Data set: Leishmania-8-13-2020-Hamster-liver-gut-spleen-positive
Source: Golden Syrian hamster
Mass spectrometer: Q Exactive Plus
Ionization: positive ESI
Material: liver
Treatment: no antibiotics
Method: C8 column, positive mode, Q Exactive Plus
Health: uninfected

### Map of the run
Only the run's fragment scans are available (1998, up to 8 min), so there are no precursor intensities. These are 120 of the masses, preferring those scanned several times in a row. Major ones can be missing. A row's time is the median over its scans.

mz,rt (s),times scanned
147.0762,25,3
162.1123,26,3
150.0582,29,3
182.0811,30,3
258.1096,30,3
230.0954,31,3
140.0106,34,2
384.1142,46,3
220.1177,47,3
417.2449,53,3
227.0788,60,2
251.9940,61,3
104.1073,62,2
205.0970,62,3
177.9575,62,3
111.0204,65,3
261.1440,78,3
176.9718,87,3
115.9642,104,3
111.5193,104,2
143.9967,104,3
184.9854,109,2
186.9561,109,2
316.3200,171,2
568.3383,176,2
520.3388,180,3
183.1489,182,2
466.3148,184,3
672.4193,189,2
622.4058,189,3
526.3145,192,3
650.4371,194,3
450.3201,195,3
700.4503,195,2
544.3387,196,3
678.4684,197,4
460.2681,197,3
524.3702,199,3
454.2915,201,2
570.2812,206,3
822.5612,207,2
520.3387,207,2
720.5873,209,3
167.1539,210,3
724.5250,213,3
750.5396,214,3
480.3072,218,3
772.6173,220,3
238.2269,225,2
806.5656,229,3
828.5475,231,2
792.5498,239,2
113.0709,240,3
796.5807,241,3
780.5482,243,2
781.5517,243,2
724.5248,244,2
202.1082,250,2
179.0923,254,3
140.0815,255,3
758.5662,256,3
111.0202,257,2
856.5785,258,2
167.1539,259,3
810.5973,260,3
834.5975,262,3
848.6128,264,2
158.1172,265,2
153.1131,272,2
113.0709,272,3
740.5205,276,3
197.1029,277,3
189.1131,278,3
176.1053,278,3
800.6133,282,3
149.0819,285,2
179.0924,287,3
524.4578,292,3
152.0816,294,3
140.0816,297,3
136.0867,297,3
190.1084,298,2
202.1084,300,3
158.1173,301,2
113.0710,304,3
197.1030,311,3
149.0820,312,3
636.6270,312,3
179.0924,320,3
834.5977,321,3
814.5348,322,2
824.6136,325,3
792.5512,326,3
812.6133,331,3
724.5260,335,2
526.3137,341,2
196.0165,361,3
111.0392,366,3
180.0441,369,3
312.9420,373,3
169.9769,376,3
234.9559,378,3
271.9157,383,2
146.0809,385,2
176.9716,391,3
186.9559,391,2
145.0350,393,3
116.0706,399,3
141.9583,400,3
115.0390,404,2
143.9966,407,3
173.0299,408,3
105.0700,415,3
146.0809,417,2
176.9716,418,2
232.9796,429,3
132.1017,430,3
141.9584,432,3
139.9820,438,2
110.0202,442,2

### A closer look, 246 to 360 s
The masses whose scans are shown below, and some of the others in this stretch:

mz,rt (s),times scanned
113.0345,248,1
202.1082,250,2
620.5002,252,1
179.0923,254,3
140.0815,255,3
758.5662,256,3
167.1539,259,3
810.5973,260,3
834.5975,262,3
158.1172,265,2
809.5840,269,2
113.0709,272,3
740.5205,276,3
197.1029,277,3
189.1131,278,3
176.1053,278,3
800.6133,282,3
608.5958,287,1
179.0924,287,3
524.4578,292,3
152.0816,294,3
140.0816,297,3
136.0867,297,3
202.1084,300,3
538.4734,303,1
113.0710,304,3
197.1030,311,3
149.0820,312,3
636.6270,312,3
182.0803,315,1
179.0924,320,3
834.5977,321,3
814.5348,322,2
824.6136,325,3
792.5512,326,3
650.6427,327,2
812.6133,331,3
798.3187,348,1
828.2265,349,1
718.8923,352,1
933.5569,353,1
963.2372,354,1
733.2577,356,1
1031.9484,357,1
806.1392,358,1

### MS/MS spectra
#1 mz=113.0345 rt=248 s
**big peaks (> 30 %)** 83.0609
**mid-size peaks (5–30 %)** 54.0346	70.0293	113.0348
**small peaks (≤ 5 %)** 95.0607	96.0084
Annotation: Likely formula C4H4N2O2 ([M+H]+, ion C4H5N2O2+). Much of the strong signal is not assigned to this ion.

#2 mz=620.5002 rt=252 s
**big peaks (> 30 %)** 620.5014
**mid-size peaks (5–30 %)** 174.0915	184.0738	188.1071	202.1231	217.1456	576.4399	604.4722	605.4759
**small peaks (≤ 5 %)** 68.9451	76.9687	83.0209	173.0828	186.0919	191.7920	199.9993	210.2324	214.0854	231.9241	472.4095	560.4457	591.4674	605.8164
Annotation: Tentative composition C34H71NO6P+.
Assigned peaks:
  620.5014 = C34H71NO6P+ precursor
  604.4722 = C33H67NO6P+
  576.4399 = C31H63NO6P+
  560.4457 = C31H63NO5P+
  217.1456 = C14H19NO+•
  214.0854 = C6H17NO5P+
  202.1231 = C13H16NO+
  188.1071 = C12H14NO+
  186.0919 = C12H12NO+
  184.0738 = C5H15NO4P+
  174.0915 = C11H12NO+

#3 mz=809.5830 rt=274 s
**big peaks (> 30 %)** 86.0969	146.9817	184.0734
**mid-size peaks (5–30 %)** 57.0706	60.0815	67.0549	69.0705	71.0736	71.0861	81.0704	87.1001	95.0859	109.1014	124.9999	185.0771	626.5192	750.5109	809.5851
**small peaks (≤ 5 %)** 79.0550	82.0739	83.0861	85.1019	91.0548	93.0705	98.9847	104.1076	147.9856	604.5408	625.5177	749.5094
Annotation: Losses from the precursor: C3H9N to 750.5109. Fragments with one fitting formula: 109.1014 C8H13+, 95.0859 C7H11+, 86.0969 C5H12N+, 81.0704 C6H9+, 71.0861 C5H11+, 69.0705 C5H9+, 67.0549 C5H7+, 60.0815 C3H10N+, 57.0706 C4H9+. Formula: undetermined. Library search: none.

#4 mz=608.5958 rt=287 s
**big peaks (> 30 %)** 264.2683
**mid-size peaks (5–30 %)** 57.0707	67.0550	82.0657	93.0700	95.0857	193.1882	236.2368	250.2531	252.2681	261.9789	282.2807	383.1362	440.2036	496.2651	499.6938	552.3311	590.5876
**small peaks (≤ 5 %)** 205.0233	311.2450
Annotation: ceramide; Cer 18:1;O2/21:0; C39H77NO3; [M+H]+.
Assigned peaks:
  590.5876 = C39H76NO2+
  282.2807 = C18H36NO+
  264.2683 = C18H34N+
  252.2681 = C17H34N+
  250.2531 = C17H32N+
  236.2368 = C16H30N+
  95.0857 = C7H11+
  93.0700 = C7H9+
  82.0657 = C5H8N+
  67.0550 = C5H7+
  57.0707 = C4H9+

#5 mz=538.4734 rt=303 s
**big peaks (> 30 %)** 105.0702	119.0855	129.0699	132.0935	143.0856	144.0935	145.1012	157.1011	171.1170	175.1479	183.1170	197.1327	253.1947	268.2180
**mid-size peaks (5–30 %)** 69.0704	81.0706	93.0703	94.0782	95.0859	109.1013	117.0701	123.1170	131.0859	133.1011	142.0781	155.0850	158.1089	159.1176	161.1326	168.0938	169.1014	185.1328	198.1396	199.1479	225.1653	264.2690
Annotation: Fragments with one fitting formula: 171.1170 C13H15+, 169.1014 C13H13+, 161.1326 C12H17+, 159.1176 C12H15+, 157.1011 C12H13+, 145.1012 C11H13+, 143.0856 C11H11+, 133.1011 C10H13+, 131.0859 C10H11+, 129.0699 C10H9+, 123.1170 C9H15+, 119.0855 C9H11+, 117.0701 C9H9+, 109.1013 C8H13+, 105.0702 C8H9+, 95.0859 C7H11+, 93.0703 C7H9+, 81.0706 C6H9+, 69.0704 C5H9+. Candidate ion formulas, none certain: C33H65NO2P+ 0.11. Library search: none.

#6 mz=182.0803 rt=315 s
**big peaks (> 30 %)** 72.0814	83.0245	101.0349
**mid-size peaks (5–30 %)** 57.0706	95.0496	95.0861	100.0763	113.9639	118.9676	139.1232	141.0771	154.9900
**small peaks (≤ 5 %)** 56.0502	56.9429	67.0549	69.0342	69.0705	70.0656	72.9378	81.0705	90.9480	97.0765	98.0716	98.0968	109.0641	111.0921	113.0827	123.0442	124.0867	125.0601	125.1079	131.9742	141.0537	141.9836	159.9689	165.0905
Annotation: Tentative composition C9H12NO3+. Much of the strong signal is not assigned to this ion.

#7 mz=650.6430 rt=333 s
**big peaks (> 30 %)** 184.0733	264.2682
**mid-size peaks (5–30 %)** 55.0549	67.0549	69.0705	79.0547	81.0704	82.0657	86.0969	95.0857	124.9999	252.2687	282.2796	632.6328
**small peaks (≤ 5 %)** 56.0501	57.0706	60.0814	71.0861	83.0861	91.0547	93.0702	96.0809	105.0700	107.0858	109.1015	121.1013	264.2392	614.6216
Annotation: Level 3: Cer 18:1;O2/24:0 | C42H83NO3 | [M+H]+. Double-bond positions are not determined.
Assigned peaks:
  632.6328 = C42H82NO2+
  282.2796 = C18H36NO+
  264.2682 = C18H34N+
  252.2687 = C17H34N+
  95.0857 = C7H11+
  93.0702 = C7H9+
  91.0547 = C7H7+
  82.0657 = C5H8N+
  81.0704 = C6H9+
  79.0547 = C6H7+
  69.0705 = C5H9+
  67.0549 = C5H7+
  57.0706 = C4H9+
  55.0549 = C4H7+

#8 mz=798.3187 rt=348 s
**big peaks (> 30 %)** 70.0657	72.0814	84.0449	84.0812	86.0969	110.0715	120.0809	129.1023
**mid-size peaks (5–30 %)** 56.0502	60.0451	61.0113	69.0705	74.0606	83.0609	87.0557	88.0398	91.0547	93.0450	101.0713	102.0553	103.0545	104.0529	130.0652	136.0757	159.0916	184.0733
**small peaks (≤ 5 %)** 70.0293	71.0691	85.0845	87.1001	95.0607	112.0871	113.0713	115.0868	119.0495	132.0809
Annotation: Fragments with one fitting formula: 159.0916 C10H11N2+, 130.0652 C9H8N+, 120.0809 C8H10N+, 110.0715 C5H8N3+, 103.0545 C8H7+, 102.0553 C4H8NO2+, 101.0713 C4H9N2O+, 93.0450 C5H5N2+, 91.0547 C7H7+, 88.0398 C3H6NO2+, 87.0557 C3H7N2O+, 86.0969 C5H12N+, 84.0812 C5H10N+, 84.0449 C4H6NO+, 83.0609 C4H7N2+, 74.0606 C3H8NO+, 72.0814 C4H10N+, 70.0657 C4H8N+, 69.0705 C5H9+, 60.0451 C2H6NO+, 56.0502 C3H6N+. Possible markers: 120.0809 (phenylalanine immonium), 110.0715 (histidine immonium), 84.0812 (lysine or pipecolate immonium). Formula: undetermined. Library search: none.

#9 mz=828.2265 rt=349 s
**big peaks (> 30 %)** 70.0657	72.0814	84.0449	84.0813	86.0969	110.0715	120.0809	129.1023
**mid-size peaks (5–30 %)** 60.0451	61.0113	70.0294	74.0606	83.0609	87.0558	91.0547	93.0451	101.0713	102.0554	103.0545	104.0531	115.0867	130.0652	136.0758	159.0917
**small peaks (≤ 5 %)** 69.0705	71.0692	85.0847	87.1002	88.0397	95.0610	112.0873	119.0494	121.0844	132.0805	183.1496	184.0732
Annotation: Fragments with one fitting formula: 159.0917 C10H11N2+, 130.0652 C9H8N+, 120.0809 C8H10N+, 115.0867 C5H11N2O+, 110.0715 C5H8N3+, 103.0545 C8H7+, 102.0554 C4H8NO2+, 101.0713 C4H9N2O+, 93.0451 C5H5N2+, 91.0547 C7H7+, 87.0558 C3H7N2O+, 86.0969 C5H12N+, 84.0813 C5H10N+, 84.0449 C4H6NO+, 83.0609 C4H7N2+, 74.0606 C3H8NO+, 72.0814 C4H10N+, 70.0657 C4H8N+, 70.0294 C3H4NO+, 60.0451 C2H6NO+. Possible markers: 120.0809 (phenylalanine immonium), 110.0715 (histidine immonium), 84.0813 (lysine or pipecolate immonium). Formula: undetermined. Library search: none.

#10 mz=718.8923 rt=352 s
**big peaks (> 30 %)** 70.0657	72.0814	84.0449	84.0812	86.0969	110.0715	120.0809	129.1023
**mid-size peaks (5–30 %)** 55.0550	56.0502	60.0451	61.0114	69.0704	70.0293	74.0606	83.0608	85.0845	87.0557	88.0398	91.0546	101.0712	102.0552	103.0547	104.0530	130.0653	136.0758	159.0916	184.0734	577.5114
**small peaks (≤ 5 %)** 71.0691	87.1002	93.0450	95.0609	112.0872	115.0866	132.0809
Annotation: Fragments with one fitting formula: 159.0916 C10H11N2+, 130.0653 C9H8N+, 120.0809 C8H10N+, 110.0715 C5H8N3+, 103.0547 C8H7+, 102.0552 C4H8NO2+, 101.0712 C4H9N2O+, 91.0546 C7H7+, 88.0398 C3H6NO2+, 87.0557 C3H7N2O+, 86.0969 C5H12N+, 84.0812 C5H10N+, 84.0449 C4H6NO+, 83.0608 C4H7N2+, 74.0606 C3H8NO+, 72.0814 C4H10N+, 70.0657 C4H8N+, 70.0293 C3H4NO+, 69.0704 C5H9+, 60.0451 C2H6NO+, 56.0502 C3H6N+, 55.0550 C4H7+. Possible markers: 120.0809 (phenylalanine immonium), 110.0715 (histidine immonium), 84.0812 (lysine or pipecolate immonium). Formula: undetermined. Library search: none.

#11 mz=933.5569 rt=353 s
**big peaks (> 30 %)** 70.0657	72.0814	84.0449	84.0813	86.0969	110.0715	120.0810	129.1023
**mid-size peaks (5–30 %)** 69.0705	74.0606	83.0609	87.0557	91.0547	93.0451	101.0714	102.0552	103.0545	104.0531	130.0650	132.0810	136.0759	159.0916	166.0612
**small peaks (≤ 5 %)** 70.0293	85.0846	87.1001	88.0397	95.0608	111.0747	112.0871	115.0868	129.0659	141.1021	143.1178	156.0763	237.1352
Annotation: Fragments with one fitting formula: 159.0916 C10H11N2+, 132.0810 C9H10N+, 130.0650 C9H8N+, 120.0810 C8H10N+, 110.0715 C5H8N3+, 103.0545 C8H7+, 102.0552 C4H8NO2+, 101.0714 C4H9N2O+, 93.0451 C5H5N2+, 91.0547 C7H7+, 87.0557 C3H7N2O+, 86.0969 C5H12N+, 84.0813 C5H10N+, 84.0449 C4H6NO+, 83.0609 C4H7N2+, 74.0606 C3H8NO+, 72.0814 C4H10N+, 70.0657 C4H8N+, 69.0705 C5H9+. Possible markers: 120.0810 (phenylalanine immonium), 110.0715 (histidine immonium), 86.0969 (leucine or isoleucine immonium). Formula: undetermined. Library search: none.

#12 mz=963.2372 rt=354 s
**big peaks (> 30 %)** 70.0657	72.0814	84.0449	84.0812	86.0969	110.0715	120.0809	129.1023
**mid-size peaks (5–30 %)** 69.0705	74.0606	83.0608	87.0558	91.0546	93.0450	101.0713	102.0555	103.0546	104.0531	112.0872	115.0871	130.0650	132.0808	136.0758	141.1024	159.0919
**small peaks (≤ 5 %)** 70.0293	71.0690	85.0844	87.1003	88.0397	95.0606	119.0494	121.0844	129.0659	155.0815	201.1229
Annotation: Fragments with one fitting formula: 159.0919 C10H11N2+, 132.0808 C9H10N+, 130.0650 C9H8N+, 120.0809 C8H10N+, 115.0871 C5H11N2O+, 112.0872 C5H10N3+, 110.0715 C5H8N3+, 103.0546 C8H7+, 102.0555 C4H8NO2+, 101.0713 C4H9N2O+, 93.0450 C5H5N2+, 91.0546 C7H7+, 87.0558 C3H7N2O+, 86.0969 C5H12N+, 84.0812 C5H10N+, 84.0449 C4H6NO+, 83.0608 C4H7N2+, 74.0606 C3H8NO+, 72.0814 C4H10N+, 70.0657 C4H8N+, 69.0705 C5H9+. Possible markers: 120.0809 (phenylalanine immonium), 110.0715 (histidine immonium), 86.0969 (leucine or isoleucine immonium). Formula: undetermined. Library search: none.

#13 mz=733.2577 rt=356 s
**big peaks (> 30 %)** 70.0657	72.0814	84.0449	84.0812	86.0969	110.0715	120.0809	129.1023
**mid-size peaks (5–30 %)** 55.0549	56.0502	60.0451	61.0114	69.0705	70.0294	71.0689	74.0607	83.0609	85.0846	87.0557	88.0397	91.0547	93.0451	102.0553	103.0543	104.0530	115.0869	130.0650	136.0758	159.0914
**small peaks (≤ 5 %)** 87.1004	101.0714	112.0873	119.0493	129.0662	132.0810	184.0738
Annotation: Fragments with one fitting formula: 159.0914 C10H11N2+, 130.0650 C9H8N+, 120.0809 C8H10N+, 115.0869 C5H11N2O+, 110.0715 C5H8N3+, 103.0543 C8H7+, 102.0553 C4H8NO2+, 93.0451 C5H5N2+, 91.0547 C7H7+, 88.0397 C3H6NO2+, 87.0557 C3H7N2O+, 86.0969 C5H12N+, 84.0812 C5H10N+, 84.0449 C4H6NO+, 83.0609 C4H7N2+, 74.0607 C3H8NO+, 72.0814 C4H10N+, 70.0657 C4H8N+, 70.0294 C3H4NO+, 69.0705 C5H9+, 60.0451 C2H6NO+, 56.0502 C3H6N+, 55.0549 C4H7+. Possible markers: 120.0809 (phenylalanine immonium), 110.0715 (histidine immonium), 84.0812 (lysine or pipecolate immonium). Formula: undetermined. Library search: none.

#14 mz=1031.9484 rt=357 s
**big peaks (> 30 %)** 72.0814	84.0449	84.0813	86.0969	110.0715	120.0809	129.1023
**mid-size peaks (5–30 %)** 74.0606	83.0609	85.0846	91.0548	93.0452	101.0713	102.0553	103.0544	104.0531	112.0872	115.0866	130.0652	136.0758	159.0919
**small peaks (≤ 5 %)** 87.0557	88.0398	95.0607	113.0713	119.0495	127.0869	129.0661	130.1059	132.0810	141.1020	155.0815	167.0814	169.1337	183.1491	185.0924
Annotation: Fragments with one fitting formula: 159.0919 C10H11N2+, 130.0652 C9H8N+, 120.0809 C8H10N+, 115.0866 C5H11N2O+, 112.0872 C5H10N3+, 110.0715 C5H8N3+, 103.0544 C8H7+, 102.0553 C4H8NO2+, 101.0713 C4H9N2O+, 93.0452 C5H5N2+, 91.0548 C7H7+, 86.0969 C5H12N+, 84.0813 C5H10N+, 84.0449 C4H6NO+, 83.0609 C4H7N2+, 74.0606 C3H8NO+, 72.0814 C4H10N+. Possible markers: 120.0809 (phenylalanine immonium), 110.0715 (histidine immonium), 86.0969 (leucine or isoleucine immonium). Formula: undetermined. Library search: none.

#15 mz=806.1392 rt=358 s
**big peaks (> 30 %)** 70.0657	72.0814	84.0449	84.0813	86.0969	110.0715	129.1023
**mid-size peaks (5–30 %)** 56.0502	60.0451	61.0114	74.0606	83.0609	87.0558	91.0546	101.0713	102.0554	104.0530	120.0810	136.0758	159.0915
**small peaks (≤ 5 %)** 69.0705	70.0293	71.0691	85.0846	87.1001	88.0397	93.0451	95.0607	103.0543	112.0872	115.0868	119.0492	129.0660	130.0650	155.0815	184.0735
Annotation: Fragments with one fitting formula: 159.0915 C10H11N2+, 120.0810 C8H10N+, 110.0715 C5H8N3+, 102.0554 C4H8NO2+, 101.0713 C4H9N2O+, 91.0546 C7H7+, 87.0558 C3H7N2O+, 86.0969 C5H12N+, 84.0813 C5H10N+, 84.0449 C4H6NO+, 83.0609 C4H7N2+, 74.0606 C3H8NO+, 72.0814 C4H10N+, 70.0657 C4H8N+, 60.0451 C2H6NO+, 56.0502 C3H6N+. Possible markers: 120.0810 (phenylalanine immonium), 110.0715 (histidine immonium), 84.0813 (lysine or pipecolate immonium). Formula: undetermined. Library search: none.

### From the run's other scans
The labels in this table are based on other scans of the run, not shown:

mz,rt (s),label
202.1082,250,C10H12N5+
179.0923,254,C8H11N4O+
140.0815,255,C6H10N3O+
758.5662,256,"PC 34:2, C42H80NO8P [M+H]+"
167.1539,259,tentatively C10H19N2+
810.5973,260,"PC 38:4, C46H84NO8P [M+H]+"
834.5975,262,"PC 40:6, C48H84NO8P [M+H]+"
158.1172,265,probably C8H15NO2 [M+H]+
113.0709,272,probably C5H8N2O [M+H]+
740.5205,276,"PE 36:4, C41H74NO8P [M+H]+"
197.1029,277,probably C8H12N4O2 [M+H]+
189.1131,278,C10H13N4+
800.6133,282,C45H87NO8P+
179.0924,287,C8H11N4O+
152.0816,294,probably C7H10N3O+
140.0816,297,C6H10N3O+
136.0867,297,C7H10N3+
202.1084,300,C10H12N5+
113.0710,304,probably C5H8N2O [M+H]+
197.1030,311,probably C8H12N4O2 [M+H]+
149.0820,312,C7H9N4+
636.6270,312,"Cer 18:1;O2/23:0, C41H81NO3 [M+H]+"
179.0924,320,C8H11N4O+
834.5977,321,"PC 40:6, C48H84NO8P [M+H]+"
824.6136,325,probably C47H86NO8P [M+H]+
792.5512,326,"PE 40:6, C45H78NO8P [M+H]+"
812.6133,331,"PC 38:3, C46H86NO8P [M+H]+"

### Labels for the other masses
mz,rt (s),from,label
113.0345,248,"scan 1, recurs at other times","probably C4H4N2O2 [M+H]+ (the spectrum may be mixed) (perhaps background, or a peak's tail)"
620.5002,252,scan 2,tentatively C34H71NO6P+
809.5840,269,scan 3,unassigned
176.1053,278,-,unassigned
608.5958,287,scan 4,"Cer 18:1;O2/21:0, C39H77NO3 [M+H]+"
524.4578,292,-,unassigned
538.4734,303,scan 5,unassigned
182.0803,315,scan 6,tentatively C9H12NO3+ (the spectrum may be mixed)
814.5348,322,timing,probably [M+Na]+ of the molecule that gives 792.5512 (PE 40:6)
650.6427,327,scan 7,"Cer 18:1;O2/24:0, C42H83NO3 [M+H]+"
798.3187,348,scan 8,unassigned
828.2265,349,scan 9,unassigned
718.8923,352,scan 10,unassigned
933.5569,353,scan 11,unassigned
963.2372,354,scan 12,unassigned
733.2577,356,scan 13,unassigned
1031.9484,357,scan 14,unassigned
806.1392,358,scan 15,unassigned

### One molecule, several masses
- At 326 s, 2 masses probably come from one molecule, PE 40:6 (C45H78NO8P): 792.5512 [M+H]+ and 814.5348 [M+Na]+.